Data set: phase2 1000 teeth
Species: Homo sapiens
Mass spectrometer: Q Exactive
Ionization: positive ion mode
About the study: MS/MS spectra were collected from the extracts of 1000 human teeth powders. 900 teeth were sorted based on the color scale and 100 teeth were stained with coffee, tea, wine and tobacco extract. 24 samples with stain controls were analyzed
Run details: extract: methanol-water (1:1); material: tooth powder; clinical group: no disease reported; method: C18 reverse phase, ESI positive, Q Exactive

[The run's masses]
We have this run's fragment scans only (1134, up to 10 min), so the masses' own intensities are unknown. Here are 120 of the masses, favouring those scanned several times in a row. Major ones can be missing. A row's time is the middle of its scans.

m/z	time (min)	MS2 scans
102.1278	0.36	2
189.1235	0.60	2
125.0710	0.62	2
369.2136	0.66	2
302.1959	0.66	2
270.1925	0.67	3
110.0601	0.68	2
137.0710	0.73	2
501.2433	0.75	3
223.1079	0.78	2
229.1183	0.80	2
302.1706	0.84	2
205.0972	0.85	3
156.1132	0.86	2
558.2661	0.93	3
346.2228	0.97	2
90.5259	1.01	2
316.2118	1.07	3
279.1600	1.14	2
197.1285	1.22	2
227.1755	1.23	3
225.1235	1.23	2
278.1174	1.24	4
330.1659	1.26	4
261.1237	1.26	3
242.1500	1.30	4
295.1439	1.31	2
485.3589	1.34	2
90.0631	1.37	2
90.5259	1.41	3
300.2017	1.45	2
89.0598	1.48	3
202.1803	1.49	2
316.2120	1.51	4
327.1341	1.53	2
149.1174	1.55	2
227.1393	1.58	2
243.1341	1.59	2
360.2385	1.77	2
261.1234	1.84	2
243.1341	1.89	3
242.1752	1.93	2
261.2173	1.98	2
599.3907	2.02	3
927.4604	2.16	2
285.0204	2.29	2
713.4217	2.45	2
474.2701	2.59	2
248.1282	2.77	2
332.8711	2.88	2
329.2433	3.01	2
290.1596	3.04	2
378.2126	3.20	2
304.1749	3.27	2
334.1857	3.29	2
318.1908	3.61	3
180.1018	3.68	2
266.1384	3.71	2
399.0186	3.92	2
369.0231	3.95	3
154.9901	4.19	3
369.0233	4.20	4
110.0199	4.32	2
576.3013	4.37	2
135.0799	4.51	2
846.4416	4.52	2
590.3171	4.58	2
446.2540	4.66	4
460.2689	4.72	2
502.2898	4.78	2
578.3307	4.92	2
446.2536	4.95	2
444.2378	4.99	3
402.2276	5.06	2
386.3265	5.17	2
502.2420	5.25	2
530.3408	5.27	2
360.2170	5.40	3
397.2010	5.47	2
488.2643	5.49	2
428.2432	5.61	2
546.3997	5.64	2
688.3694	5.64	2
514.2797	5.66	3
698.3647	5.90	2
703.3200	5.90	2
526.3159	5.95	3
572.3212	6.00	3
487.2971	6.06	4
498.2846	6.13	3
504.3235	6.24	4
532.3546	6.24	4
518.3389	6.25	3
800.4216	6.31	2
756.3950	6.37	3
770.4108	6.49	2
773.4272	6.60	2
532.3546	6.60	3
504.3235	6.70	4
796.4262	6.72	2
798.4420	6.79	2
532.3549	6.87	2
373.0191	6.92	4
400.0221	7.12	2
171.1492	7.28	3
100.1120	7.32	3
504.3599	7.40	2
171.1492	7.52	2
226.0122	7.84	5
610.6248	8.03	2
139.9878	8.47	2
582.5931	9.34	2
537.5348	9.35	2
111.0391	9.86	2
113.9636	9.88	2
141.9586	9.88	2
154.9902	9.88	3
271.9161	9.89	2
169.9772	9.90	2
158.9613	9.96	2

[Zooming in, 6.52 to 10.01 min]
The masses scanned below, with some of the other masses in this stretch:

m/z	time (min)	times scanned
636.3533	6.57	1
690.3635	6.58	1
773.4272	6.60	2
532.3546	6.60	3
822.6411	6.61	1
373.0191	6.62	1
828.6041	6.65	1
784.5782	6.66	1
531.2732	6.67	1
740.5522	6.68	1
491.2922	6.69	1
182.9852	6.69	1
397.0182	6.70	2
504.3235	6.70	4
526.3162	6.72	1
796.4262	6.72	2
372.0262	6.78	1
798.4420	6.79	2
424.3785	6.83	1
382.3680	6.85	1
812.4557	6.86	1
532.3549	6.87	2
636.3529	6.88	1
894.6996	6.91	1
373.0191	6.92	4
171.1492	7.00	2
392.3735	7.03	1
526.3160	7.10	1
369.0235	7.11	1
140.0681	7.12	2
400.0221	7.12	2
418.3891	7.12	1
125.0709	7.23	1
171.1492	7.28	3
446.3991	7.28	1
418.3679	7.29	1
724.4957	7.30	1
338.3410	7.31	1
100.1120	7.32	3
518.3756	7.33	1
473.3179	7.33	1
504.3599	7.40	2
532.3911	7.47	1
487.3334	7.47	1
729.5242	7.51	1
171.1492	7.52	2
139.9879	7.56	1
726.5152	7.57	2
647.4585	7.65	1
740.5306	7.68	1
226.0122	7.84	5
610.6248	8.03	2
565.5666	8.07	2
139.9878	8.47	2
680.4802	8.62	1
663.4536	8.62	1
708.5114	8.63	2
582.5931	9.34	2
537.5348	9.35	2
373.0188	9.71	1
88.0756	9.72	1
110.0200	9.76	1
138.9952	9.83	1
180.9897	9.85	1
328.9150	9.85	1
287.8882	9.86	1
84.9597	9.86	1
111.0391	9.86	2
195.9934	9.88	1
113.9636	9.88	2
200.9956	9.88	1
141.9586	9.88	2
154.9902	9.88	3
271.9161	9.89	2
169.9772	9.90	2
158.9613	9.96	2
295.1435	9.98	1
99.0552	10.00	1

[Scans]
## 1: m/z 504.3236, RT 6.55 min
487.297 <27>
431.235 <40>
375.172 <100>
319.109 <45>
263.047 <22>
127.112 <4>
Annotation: [M+NH4]+ of C29H43O4P; best candidate, uncertain: CC(C)(C)c1cc2c(c(C(C)(C)C)c1)OP(=O)(O)Oc1c(cc(C(C)(C)C)cc1C(C)(C)C)C2.
Peaks: 263.047 C13H12O4P+; 319.109 C17H20O4P+; 375.172 C21H28O4P+; 431.235 C25H36O4P+ (loss of C4H11N); 487.297 C29H44O4P+ (loss of NH3)
Possible structures for C29H43O4P [M+NH4]+ (probability): CC(C)(C)c1cc2c(c(C(C)(C)C)c1)OP(=O)(O)Oc1c(cc(C(C)(C)C)cc1C(C)(C)C)C2 63%; something else 37%

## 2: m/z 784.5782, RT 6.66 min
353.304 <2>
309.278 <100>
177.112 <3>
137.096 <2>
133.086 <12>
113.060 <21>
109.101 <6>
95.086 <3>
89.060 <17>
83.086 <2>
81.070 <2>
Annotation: C40H82NO13+; most likely C40H78O13 as [M+NH4]+. No structure assigned.
Peaks: 89.060 C4H9O2+; 109.101 C8H13+; 113.060 C6H9O2+; 133.086 C6H13O3+; 309.278 C20H37O2+
Possible structures for C40H78O13 [M+NH4]+ (probability): CCCCCCCCC=CCCCCCCCC(=O)OCCOCCOCCOCCOCCOCCOCCOCCOCCOCCOCCO (in silico) 20%; something else 80%

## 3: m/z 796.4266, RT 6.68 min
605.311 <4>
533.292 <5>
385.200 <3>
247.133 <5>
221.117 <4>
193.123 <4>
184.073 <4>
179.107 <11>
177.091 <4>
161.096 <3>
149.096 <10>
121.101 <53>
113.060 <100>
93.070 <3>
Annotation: Small ions: 149.096 C10H13O+, 121.101 C9H13+, 113.060 C6H9O2+.

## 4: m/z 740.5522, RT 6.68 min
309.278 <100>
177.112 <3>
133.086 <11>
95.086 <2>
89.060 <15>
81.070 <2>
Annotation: C38H78NO12+; most likely C38H74O12 as [M+NH4]+. No structure assigned. Likely class: Fatty Acyls.
Peaks: 89.060 C4H9O2+; 133.086 C6H13O3+; 309.278 C20H37O2+
Possible structures for C38H74O12 [M+NH4]+ (probability): CCCCCCCCC=CCCCCCCCC(=O)OCCOCCOCCOCCOCCOCCOCCOCCOCCOCCO (in silico) 22%; something else 78%

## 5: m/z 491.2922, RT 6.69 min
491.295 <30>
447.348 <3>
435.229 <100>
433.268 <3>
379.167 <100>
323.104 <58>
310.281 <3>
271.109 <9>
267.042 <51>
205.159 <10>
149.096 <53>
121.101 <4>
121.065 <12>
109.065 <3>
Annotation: C28H44O5P+; most likely C28H43O5P as [M+H]+. No structure assigned.
Peaks: 121.065 C8H9O+; 121.101 C9H13+; 149.096 C10H13O+; 205.159 C14H21O+; 267.042 C12H12O5P+; 271.109 C13H20O4P+; 323.104 C16H20O5P+; 379.167 C20H28O5P+; 435.229 C24H36O5P+ (loss of C4H8); 491.295 precursor

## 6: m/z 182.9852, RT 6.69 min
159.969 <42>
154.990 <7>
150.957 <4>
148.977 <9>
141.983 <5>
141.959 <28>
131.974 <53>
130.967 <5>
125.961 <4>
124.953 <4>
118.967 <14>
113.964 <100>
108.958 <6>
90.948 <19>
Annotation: Reads as inorganic or metal-containing ion.

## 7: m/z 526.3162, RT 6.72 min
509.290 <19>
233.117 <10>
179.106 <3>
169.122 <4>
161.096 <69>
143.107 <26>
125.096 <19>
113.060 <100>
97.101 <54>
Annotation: C31H44NO6+; most likely C31H40O6 as [M+NH4]+. No structure assigned. Likely class: Benzene and substituted derivatives.
Peaks: 97.101 C7H13+; 113.060 C6H9O2+; 125.096 C8H13O+; 143.107 C8H15O2+; 161.096 C11H13O+; 233.117 C14H17O3+; 509.290 C31H41O6+ (loss of NH3)

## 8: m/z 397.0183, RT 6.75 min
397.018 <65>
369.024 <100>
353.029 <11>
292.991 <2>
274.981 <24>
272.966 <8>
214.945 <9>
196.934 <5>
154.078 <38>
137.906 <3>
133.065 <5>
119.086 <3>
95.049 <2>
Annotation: Losses from the precursor: CO to 369.024, CO2 to 353.029. Ranked ion formulas (unconfirmed): C19H14BrN2O3+, score 0.11.

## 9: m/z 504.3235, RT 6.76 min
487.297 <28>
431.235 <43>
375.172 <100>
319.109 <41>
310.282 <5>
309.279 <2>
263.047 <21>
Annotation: [M+NH4]+ of C29H43O4P; best candidate, uncertain: CC(C)(C)c1cc2c(c(C(C)(C)C)c1)OP(=O)(O)Oc1c(cc(C(C)(C)C)cc1C(C)(C)C)C2.
Peaks: 263.047 C13H12O4P+; 319.109 C17H20O4P+; 375.172 C21H28O4P+; 431.235 C25H36O4P+ (loss of C4H11N); 487.297 C29H44O4P+ (loss of NH3)
Possible structures for C29H43O4P [M+NH4]+ (probability): CC(C)(C)c1cc2c(c(C(C)(C)C)c1)OP(=O)(O)Oc1c(cc(C(C)(C)C)cc1C(C)(C)C)C2 63%; something else 37%

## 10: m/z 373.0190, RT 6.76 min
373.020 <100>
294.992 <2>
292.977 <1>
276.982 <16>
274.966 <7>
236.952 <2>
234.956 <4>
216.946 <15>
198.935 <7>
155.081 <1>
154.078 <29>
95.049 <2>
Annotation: Reads as inorganic or metal-containing ion.

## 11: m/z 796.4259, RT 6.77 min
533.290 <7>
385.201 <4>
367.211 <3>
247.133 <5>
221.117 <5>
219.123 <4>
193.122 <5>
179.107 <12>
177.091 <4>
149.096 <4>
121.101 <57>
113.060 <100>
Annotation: Small ions: 121.101 C9H13+, 113.060 C6H9O2+.

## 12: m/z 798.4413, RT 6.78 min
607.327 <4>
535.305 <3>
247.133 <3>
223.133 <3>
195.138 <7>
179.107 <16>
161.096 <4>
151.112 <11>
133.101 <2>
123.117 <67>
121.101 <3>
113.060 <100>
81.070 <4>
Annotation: Small ions: 151.112 C10H15O+, 123.117 C9H15+, 113.060 C6H9O2+.

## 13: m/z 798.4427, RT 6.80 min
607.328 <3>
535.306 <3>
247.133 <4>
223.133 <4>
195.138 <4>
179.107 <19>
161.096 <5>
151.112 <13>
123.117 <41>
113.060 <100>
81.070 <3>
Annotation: Small ions: 151.112 C10H15O+, 123.117 C9H15+, 113.060 C6H9O2+.

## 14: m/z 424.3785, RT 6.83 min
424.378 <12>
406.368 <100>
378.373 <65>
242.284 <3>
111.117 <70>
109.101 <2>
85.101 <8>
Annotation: C26H50NO3+; most likely C26H49NO3 as [M+H]+. No structure assigned. Likely class: Carboxylic acids and derivatives.
Peaks: 85.101 C6H13+; 111.117 C8H15+; 378.373 C25H48NO+ (loss of CH2O2); 406.368 C26H48NO2+ (loss of H2O); 424.378 precursor
Possible structures for C26H49NO3 [M+H]+ (probability): CCCCCCCCCCCCCCCCNC(=O)C1CCC(C)(C(=O)O)C1(C)C (in silico) 14%; something else 86%

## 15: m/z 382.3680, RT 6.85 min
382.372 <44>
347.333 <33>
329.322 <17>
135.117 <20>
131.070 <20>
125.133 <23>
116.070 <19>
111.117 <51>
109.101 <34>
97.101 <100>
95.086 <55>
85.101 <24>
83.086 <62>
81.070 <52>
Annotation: Ion formula C24H48NO2+; adduct and structure open.
Peaks: 81.070 C6H9+; 83.086 C6H11+; 85.101 C6H13+; 95.086 C7H11+; 97.101 C7H13+; 109.101 C8H13+; 111.117 C8H15+; 116.070 C5H10NO2+; 125.133 C9H17+; 135.117 C10H15+; 329.322 C24H41+ (loss of 2 H2O + NH3); 382.372 precursor

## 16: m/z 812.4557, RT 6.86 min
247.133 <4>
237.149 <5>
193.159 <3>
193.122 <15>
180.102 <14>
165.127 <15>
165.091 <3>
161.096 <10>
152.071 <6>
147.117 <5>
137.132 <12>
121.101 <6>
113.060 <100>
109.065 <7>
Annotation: Small ions: 152.071 C8H10NO2+, 147.117 C11H15+, 137.132 C10H17+, 121.101 C9H13+, 113.060 C6H9O2+, 109.065 C7H9O+.

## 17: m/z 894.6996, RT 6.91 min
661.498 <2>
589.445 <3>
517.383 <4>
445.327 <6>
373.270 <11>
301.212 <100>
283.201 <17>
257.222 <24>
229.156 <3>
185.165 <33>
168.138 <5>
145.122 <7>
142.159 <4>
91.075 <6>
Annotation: Small ions: 145.122 C8H17O2+, 91.075 C4H11O2+.

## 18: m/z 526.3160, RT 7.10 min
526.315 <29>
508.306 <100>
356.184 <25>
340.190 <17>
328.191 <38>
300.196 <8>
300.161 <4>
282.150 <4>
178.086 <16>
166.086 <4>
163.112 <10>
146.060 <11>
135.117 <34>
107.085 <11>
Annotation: Ion formula C31H44NO6+; adduct and structure open.
Peaks: 107.085 C8H11+; 135.117 C10H15+; 146.060 C9H8NO+; 163.112 C11H15O+; 166.086 C9H12NO2+; 178.086 C10H12NO2+; 300.161 C18H22NO3+; 300.196 C19H26NO2+; 328.191 C20H26NO3+; 340.190 C21H26NO3+; 356.184 C21H26NO4+; 508.306 C31H42NO5+ (loss of H2O); 526.315 precursor

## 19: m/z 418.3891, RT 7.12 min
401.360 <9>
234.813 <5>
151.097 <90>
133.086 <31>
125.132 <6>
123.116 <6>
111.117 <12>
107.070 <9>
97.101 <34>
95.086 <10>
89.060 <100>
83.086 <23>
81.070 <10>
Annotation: C24H52NO4+; most likely C24H48O4 as [M+NH4]+. No structure assigned. Likely class: Organooxygen compounds.
Peaks: 81.070 C6H9+; 83.086 C6H11+; 95.086 C7H11+; 97.101 C7H13+; 107.070 C4H11O3+; 111.117 C8H15+; 123.116 C9H15+; 125.132 C9H17+; 151.097 C6H15O4+
Possible structures for C24H48O4 [M+NH4]+ (probability): 2-[2-[2-[(Z)-octadec-9-enoxy]ethoxy]ethoxy]ethanol, CCCCCCCCC=CCCCCCCCCOCCOCCOCCO 44%; something else 56%

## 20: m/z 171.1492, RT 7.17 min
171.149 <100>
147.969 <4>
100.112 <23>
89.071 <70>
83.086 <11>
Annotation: C9H19N2O+; most likely C9H18N2O as [M+H]+. No structure assigned.
Peaks: 83.086 C6H11+ (loss of C3H8N2O); 89.071 C3H9N2O+ (loss of C6H10); 100.112 C6H14N+ (loss of C3H5NO); 171.149 precursor
Possible structures for C9H18N2O [M+H]+ (probability): 1-Cyclohexyl-3-ethylurea, CCNC(=O)NC1CCCCC1 24%; 2-amino-N-cyclohexylpropanamide, CC(N)C(=O)NC1CCCCC1 7%; something else 69%

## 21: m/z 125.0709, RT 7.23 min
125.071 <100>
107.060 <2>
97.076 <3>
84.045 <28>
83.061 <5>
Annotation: Ion formula C6H9N2O+; adduct and structure open.
Peaks: 83.061 C4H7N2+ (loss of C2H2O); 84.045 C4H6NO+ (loss of C2H3N); 97.076 C5H9N2+ (loss of CO); 107.060 C6H7N2+ (loss of H2O); 125.071 precursor

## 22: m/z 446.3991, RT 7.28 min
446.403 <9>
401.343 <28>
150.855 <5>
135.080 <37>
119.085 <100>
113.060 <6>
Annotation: Ion formula C29H52NO2+; adduct and structure open.
Peaks: 113.060 C6H9O2+; 119.085 C9H11+; 135.080 C9H11O+; 401.343 C27H45O2+ (loss of C2H7N); 446.403 precursor

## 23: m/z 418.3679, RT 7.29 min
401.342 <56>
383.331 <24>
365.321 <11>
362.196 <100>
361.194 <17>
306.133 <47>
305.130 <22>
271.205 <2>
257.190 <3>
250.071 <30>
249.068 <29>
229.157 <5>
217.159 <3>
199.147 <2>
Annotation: C27H48NO2+; most likely C27H44O2 as [M+NH4]+. No structure assigned. Some main peaks are unassigned, so the spectrum may be mixed.

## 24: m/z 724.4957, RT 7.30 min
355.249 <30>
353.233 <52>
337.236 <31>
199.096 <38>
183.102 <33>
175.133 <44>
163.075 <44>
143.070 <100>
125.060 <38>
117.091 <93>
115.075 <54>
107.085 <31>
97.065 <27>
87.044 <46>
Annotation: C40H70NO10+; most likely C40H66O10 as [M+NH4]+. No structure assigned.
Peaks: 87.044 C4H7O2+; 97.065 C6H9O+; 107.085 C8H11+; 115.075 C6H11O2+; 117.091 C6H13O2+; 125.060 C7H9O2+; 143.070 C7H11O3+; 163.075 C10H11O2+; 175.133 C9H19O3+; 183.102 C10H15O3+; 199.096 C10H15O4+; 337.236 C20H33O4+; 353.233 C20H33O5+; 355.249 C20H35O5+

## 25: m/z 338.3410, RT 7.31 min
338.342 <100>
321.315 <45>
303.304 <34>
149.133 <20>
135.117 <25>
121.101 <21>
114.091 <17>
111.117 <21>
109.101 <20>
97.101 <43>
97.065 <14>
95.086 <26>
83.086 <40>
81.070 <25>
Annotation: C22H43NO, seen as [M+H]+: FA 22:1 amide. Belongs to fatty acid amide.
Peaks: 81.070 C6H9+; 83.086 C6H11+; 95.086 C7H11+; 97.065 C6H9O+; 97.101 C7H13+; 109.101 C8H13+; 111.117 C8H15+; 114.091 C6H12NO+; 121.101 C9H13+; 135.117 C10H15+; 149.133 C11H17+; 303.304 C22H39+ (loss of H2O + NH3); 321.315 C22H41O+ (loss of NH3); 338.342 precursor

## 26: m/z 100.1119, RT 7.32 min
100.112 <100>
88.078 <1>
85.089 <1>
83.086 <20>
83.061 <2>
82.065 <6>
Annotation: Ion formula C6H14N+; adduct and structure open.
Peaks: 83.086 C6H11+ (loss of NH3); 100.112 precursor

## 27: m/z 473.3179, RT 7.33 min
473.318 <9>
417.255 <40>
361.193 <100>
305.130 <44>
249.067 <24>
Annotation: C29H46O3P+; most likely C29H45O3P as [M+H]+. No structure assigned. Likely class: Benzene and substituted derivatives.
Peaks: 249.067 C13H14O3P+; 305.130 C17H22O3P+; 361.193 C21H30O3P+; 417.255 C25H38O3P+ (loss of C4H8); 473.318 precursor
Possible structures for C29H45O3P [M+H]+ (probability): CC(C)(C)c1ccc(OP(C)(=O)Oc2ccc(C(C)(C)C)cc2C(C)(C)C)c(C(C)(C)C)c1 25%; bis(2,4-ditert-butylphenyl) methyl phosphite, COP(Oc1ccc(C(C)(C)C)cc1C(C)(C)C)Oc1ccc(C(C)(C)C)cc1C(C)(C)C 14%; Cc1cc(C(C)(C)C)c(OP(O)Oc2ccc(C(C)(C)C)cc2C(C)(C)C)c(C(C)(C)C)c1 11%; something else 50%

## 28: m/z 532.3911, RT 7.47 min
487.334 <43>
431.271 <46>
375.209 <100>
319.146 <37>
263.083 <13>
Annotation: Ion formula C32H55NO3P+; adduct and structure open.
Peaks: 263.083 C14H16O3P+; 319.146 C18H24O3P+; 375.209 C22H32O3P+; 431.271 C26H40O3P+; 487.334 C30H48O3P+ (loss of C2H7N)

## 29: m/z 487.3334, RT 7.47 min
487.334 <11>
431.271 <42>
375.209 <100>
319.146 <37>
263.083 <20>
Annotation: C30H48O3P+; most likely C30H47O3P as [M+H]+. No structure assigned. Likely class: Benzene and substituted derivatives.
Peaks: 263.083 C14H16O3P+; 319.146 C18H24O3P+; 375.209 C22H32O3P+; 431.271 C26H40O3P+ (loss of C4H8); 487.334 precursor
Possible structures for C30H47O3P [M+H]+ (probability): CCP(=O)(Oc1ccc(C(C)(C)C)cc1C(C)(C)C)Oc1ccc(C(C)(C)C)cc1C(C)(C)C (in silico) 8%; bis(2,4-ditert-butyl-6-methylphenyl) hydrogen phosphite, Cc1cc(C(C)(C)C)cc(C(C)(C)C)c1OP(O)Oc1c(C)cc(C(C)(C)C)cc1C(C)(C)C 6%; bis(2,4-ditert-butylphenyl) ethyl phosphite, CCOP(Oc1ccc(C(C)(C)C)cc1C(C)(C)C)Oc1ccc(C(C)(C)C)cc1C(C)(C)C 4%; bis(2,6-ditert-butyl-4-methylphenyl) hydrogen phosphite, Cc1cc(C(C)(C)C)c(OP(O)Oc2c(C(C)(C)C)cc(C)cc2C(C)(C)C)c(C(C)(C)C)c1 4%; something else 78%

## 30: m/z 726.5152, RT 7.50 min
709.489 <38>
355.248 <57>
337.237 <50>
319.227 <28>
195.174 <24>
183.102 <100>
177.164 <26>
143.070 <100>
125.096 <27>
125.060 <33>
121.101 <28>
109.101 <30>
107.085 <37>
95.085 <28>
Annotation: Ion formula C40H72NO10+; adduct and structure open.
Peaks: 95.085 C7H11+; 107.085 C8H11+; 109.101 C8H13+; 121.101 C9H13+; 125.060 C7H9O2+; 125.096 C8H13O+; 143.070 C7H11O3+; 177.164 C13H21+; 183.102 C10H15O3+; 195.174 C13H23O+; 319.227 C20H31O3+; 337.237 C20H33O4+; 355.248 C20H35O5+; 709.489 C40H69O10+ (loss of NH3)

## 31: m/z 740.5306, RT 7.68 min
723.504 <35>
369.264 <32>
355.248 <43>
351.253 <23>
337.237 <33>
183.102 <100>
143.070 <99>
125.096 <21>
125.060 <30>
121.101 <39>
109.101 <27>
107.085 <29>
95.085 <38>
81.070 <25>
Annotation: Ion formula C41H74NO10+; adduct and structure open.
Peaks: 81.070 C6H9+; 95.085 C7H11+; 107.085 C8H11+; 109.101 C8H13+; 121.101 C9H13+; 125.060 C7H9O2+; 125.096 C8H13O+; 143.070 C7H11O3+; 183.102 C10H15O3+; 337.237 C20H33O4+; 351.253 C21H35O4+; 355.248 C20H35O5+; 369.264 C21H37O5+; 723.504 C41H71O10+ (loss of NH3)

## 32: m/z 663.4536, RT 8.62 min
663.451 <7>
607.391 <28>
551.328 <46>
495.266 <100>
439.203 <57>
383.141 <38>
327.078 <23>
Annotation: Putatively Tris(2,4-di-tert-butylphenyl)phosphate (C42H63O4P, [M+H]+): CC(C)(C)c1ccc(OP(=O)(Oc2ccc(C(C)(C)C)cc2C(C)(C)C)Oc2ccc(C(C)(C)C)cc2C(C)(C)C)c(C(C)(C)C)c1.
Peaks: 383.141 C22H24O4P+; 439.203 C26H32O4P+; 495.266 C30H40O4P+; 551.328 C34H48O4P+; 607.391 C38H56O4P+ (loss of C4H8); 663.451 precursor

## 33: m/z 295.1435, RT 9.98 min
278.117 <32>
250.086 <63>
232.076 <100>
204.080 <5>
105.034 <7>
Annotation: Level 2: Ethyl 2-cyano-3,3-diphenylacrylate | C18H15NO2 | [M+NH4]+ | CCOC(=O)C(C#N)=C(c1ccccc1)c1ccccc1.
Peaks: 105.034 C7H5O+; 204.080 C15H10N+ (piece *C(C#N)=C(c1ccccc1)c1ccccc1); 232.076 C16H10NO+ (piece *C(=O)C(C#N)=C(c1ccccc1)c1ccccc1); 250.086 C16H12NO2+ (loss of C2H7N); 278.117 C18H16NO2+ (loss of NH3)

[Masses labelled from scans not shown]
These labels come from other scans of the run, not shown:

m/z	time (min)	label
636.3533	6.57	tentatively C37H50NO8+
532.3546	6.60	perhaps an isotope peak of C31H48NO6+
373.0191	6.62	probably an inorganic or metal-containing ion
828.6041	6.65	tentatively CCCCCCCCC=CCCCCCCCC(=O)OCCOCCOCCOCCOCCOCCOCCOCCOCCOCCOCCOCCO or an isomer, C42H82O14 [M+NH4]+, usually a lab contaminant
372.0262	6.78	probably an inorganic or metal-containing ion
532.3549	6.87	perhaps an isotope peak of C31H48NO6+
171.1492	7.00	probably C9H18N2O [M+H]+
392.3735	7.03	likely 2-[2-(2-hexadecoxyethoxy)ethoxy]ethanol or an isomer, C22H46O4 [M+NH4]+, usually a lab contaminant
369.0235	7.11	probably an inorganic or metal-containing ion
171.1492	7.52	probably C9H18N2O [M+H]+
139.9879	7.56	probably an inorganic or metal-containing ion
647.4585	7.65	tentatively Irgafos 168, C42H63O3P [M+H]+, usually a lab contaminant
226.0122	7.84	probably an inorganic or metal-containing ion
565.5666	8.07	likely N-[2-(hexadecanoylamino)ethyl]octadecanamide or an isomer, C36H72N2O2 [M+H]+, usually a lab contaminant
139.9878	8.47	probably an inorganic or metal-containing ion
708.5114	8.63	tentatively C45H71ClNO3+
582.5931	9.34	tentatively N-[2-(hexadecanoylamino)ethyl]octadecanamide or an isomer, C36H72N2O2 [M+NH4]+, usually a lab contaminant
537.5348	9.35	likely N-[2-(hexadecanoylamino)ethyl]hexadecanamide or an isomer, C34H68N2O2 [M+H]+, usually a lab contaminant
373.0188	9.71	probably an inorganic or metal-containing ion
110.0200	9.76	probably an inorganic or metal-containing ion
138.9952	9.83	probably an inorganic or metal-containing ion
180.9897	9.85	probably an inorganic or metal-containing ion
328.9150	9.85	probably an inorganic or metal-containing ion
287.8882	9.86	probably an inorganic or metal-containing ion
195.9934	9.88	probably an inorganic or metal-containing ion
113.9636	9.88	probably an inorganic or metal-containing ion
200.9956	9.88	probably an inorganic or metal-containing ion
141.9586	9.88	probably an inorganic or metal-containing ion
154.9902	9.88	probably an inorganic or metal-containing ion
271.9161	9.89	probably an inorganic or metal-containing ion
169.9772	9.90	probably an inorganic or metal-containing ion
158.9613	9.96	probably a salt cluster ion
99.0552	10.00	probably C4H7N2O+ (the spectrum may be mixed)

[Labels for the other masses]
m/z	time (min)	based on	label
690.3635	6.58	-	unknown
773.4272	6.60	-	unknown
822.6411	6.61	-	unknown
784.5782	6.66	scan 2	probably C40H78O13 [M+NH4]+
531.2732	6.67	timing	probably [M+Na]+ of the molecule that gives 526.3162 (C31H40O6)
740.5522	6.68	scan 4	probably C38H74O12 [M+NH4]+
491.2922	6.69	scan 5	probably C28H43O5P [M+H]+
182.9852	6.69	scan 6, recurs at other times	probably an inorganic or metal-containing ion (perhaps background, or a peak's tail)
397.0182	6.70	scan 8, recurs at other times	unknown (perhaps background, or a peak's tail)
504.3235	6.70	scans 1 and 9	tentatively CC(C)(C)c1cc2c(c(C(C)(C)C)c1)OP(=O)(O)Oc1c(cc(C(C)(C)C)cc1C(C)(C)C)C2, C29H43O4P [M+NH4]+, usually a lab contaminant
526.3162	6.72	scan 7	probably C31H40O6 [M+NH4]+
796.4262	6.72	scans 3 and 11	unknown
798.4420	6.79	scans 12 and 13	unknown
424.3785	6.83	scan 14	probably C26H49NO3 [M+H]+
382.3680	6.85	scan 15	C24H48NO2+
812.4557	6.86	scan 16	unknown
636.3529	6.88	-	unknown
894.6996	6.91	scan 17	unknown
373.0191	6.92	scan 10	probably an inorganic or metal-containing ion
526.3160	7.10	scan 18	C31H44NO6+
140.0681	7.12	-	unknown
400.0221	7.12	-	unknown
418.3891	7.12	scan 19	probably C24H48O4 [M+NH4]+
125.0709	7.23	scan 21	C6H9N2O+
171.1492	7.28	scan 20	probably C9H18N2O [M+H]+
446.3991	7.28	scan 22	C29H52NO2+
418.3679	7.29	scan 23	probably C27H44O2 [M+NH4]+ (the spectrum may be mixed)
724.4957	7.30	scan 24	probably C40H66O10 [M+NH4]+
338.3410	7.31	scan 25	putatively FA 22:1 amide, C22H43NO [M+H]+, usually a lab contaminant
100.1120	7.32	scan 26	C6H14N+
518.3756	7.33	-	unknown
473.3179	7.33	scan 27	probably C29H45O3P [M+H]+
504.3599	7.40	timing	probably [M+NH4]+ of the molecule that gives 487.3334 (C30H47O3P)
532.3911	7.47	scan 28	C32H55NO3P+
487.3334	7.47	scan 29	probably C30H47O3P [M+H]+
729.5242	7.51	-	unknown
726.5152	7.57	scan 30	C40H72NO10+
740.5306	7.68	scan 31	C41H74NO10+
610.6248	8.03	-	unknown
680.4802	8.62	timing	probably [M+NH4]+ of the molecule that gives 663.4536 (putatively Tris(2,4-di-tert-butylphenyl)phosphate), usually a lab contaminant
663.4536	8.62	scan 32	putatively Tris(2,4-di-tert-butylphenyl)phosphate, C42H63O4P [M+H]+, usually a lab contaminant
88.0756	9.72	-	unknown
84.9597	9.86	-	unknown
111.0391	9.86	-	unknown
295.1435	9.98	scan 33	putatively Ethyl 2-cyano-3,3-diphenylacrylate, C18H15NO2 [M+NH4]+

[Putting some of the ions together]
- At 6.72 min, 2 masses probably come from one molecule, C31H40O6: 526.3162 [M+NH4]+ and 531.2732 [M+Na]+.
- At 7.47 min, 2 masses probably come from one molecule, C30H47O3P: 487.3334 [M+H]+ and 504.3599 [M+NH4]+.
- At 8.62 min, 2 masses probably come from one molecule, putatively Tris(2,4-di-tert-butylphenyl)phosphate (C42H63O4P), usually a lab contaminant: 663.4536 [M+H]+ and 680.4802 [M+NH4]+.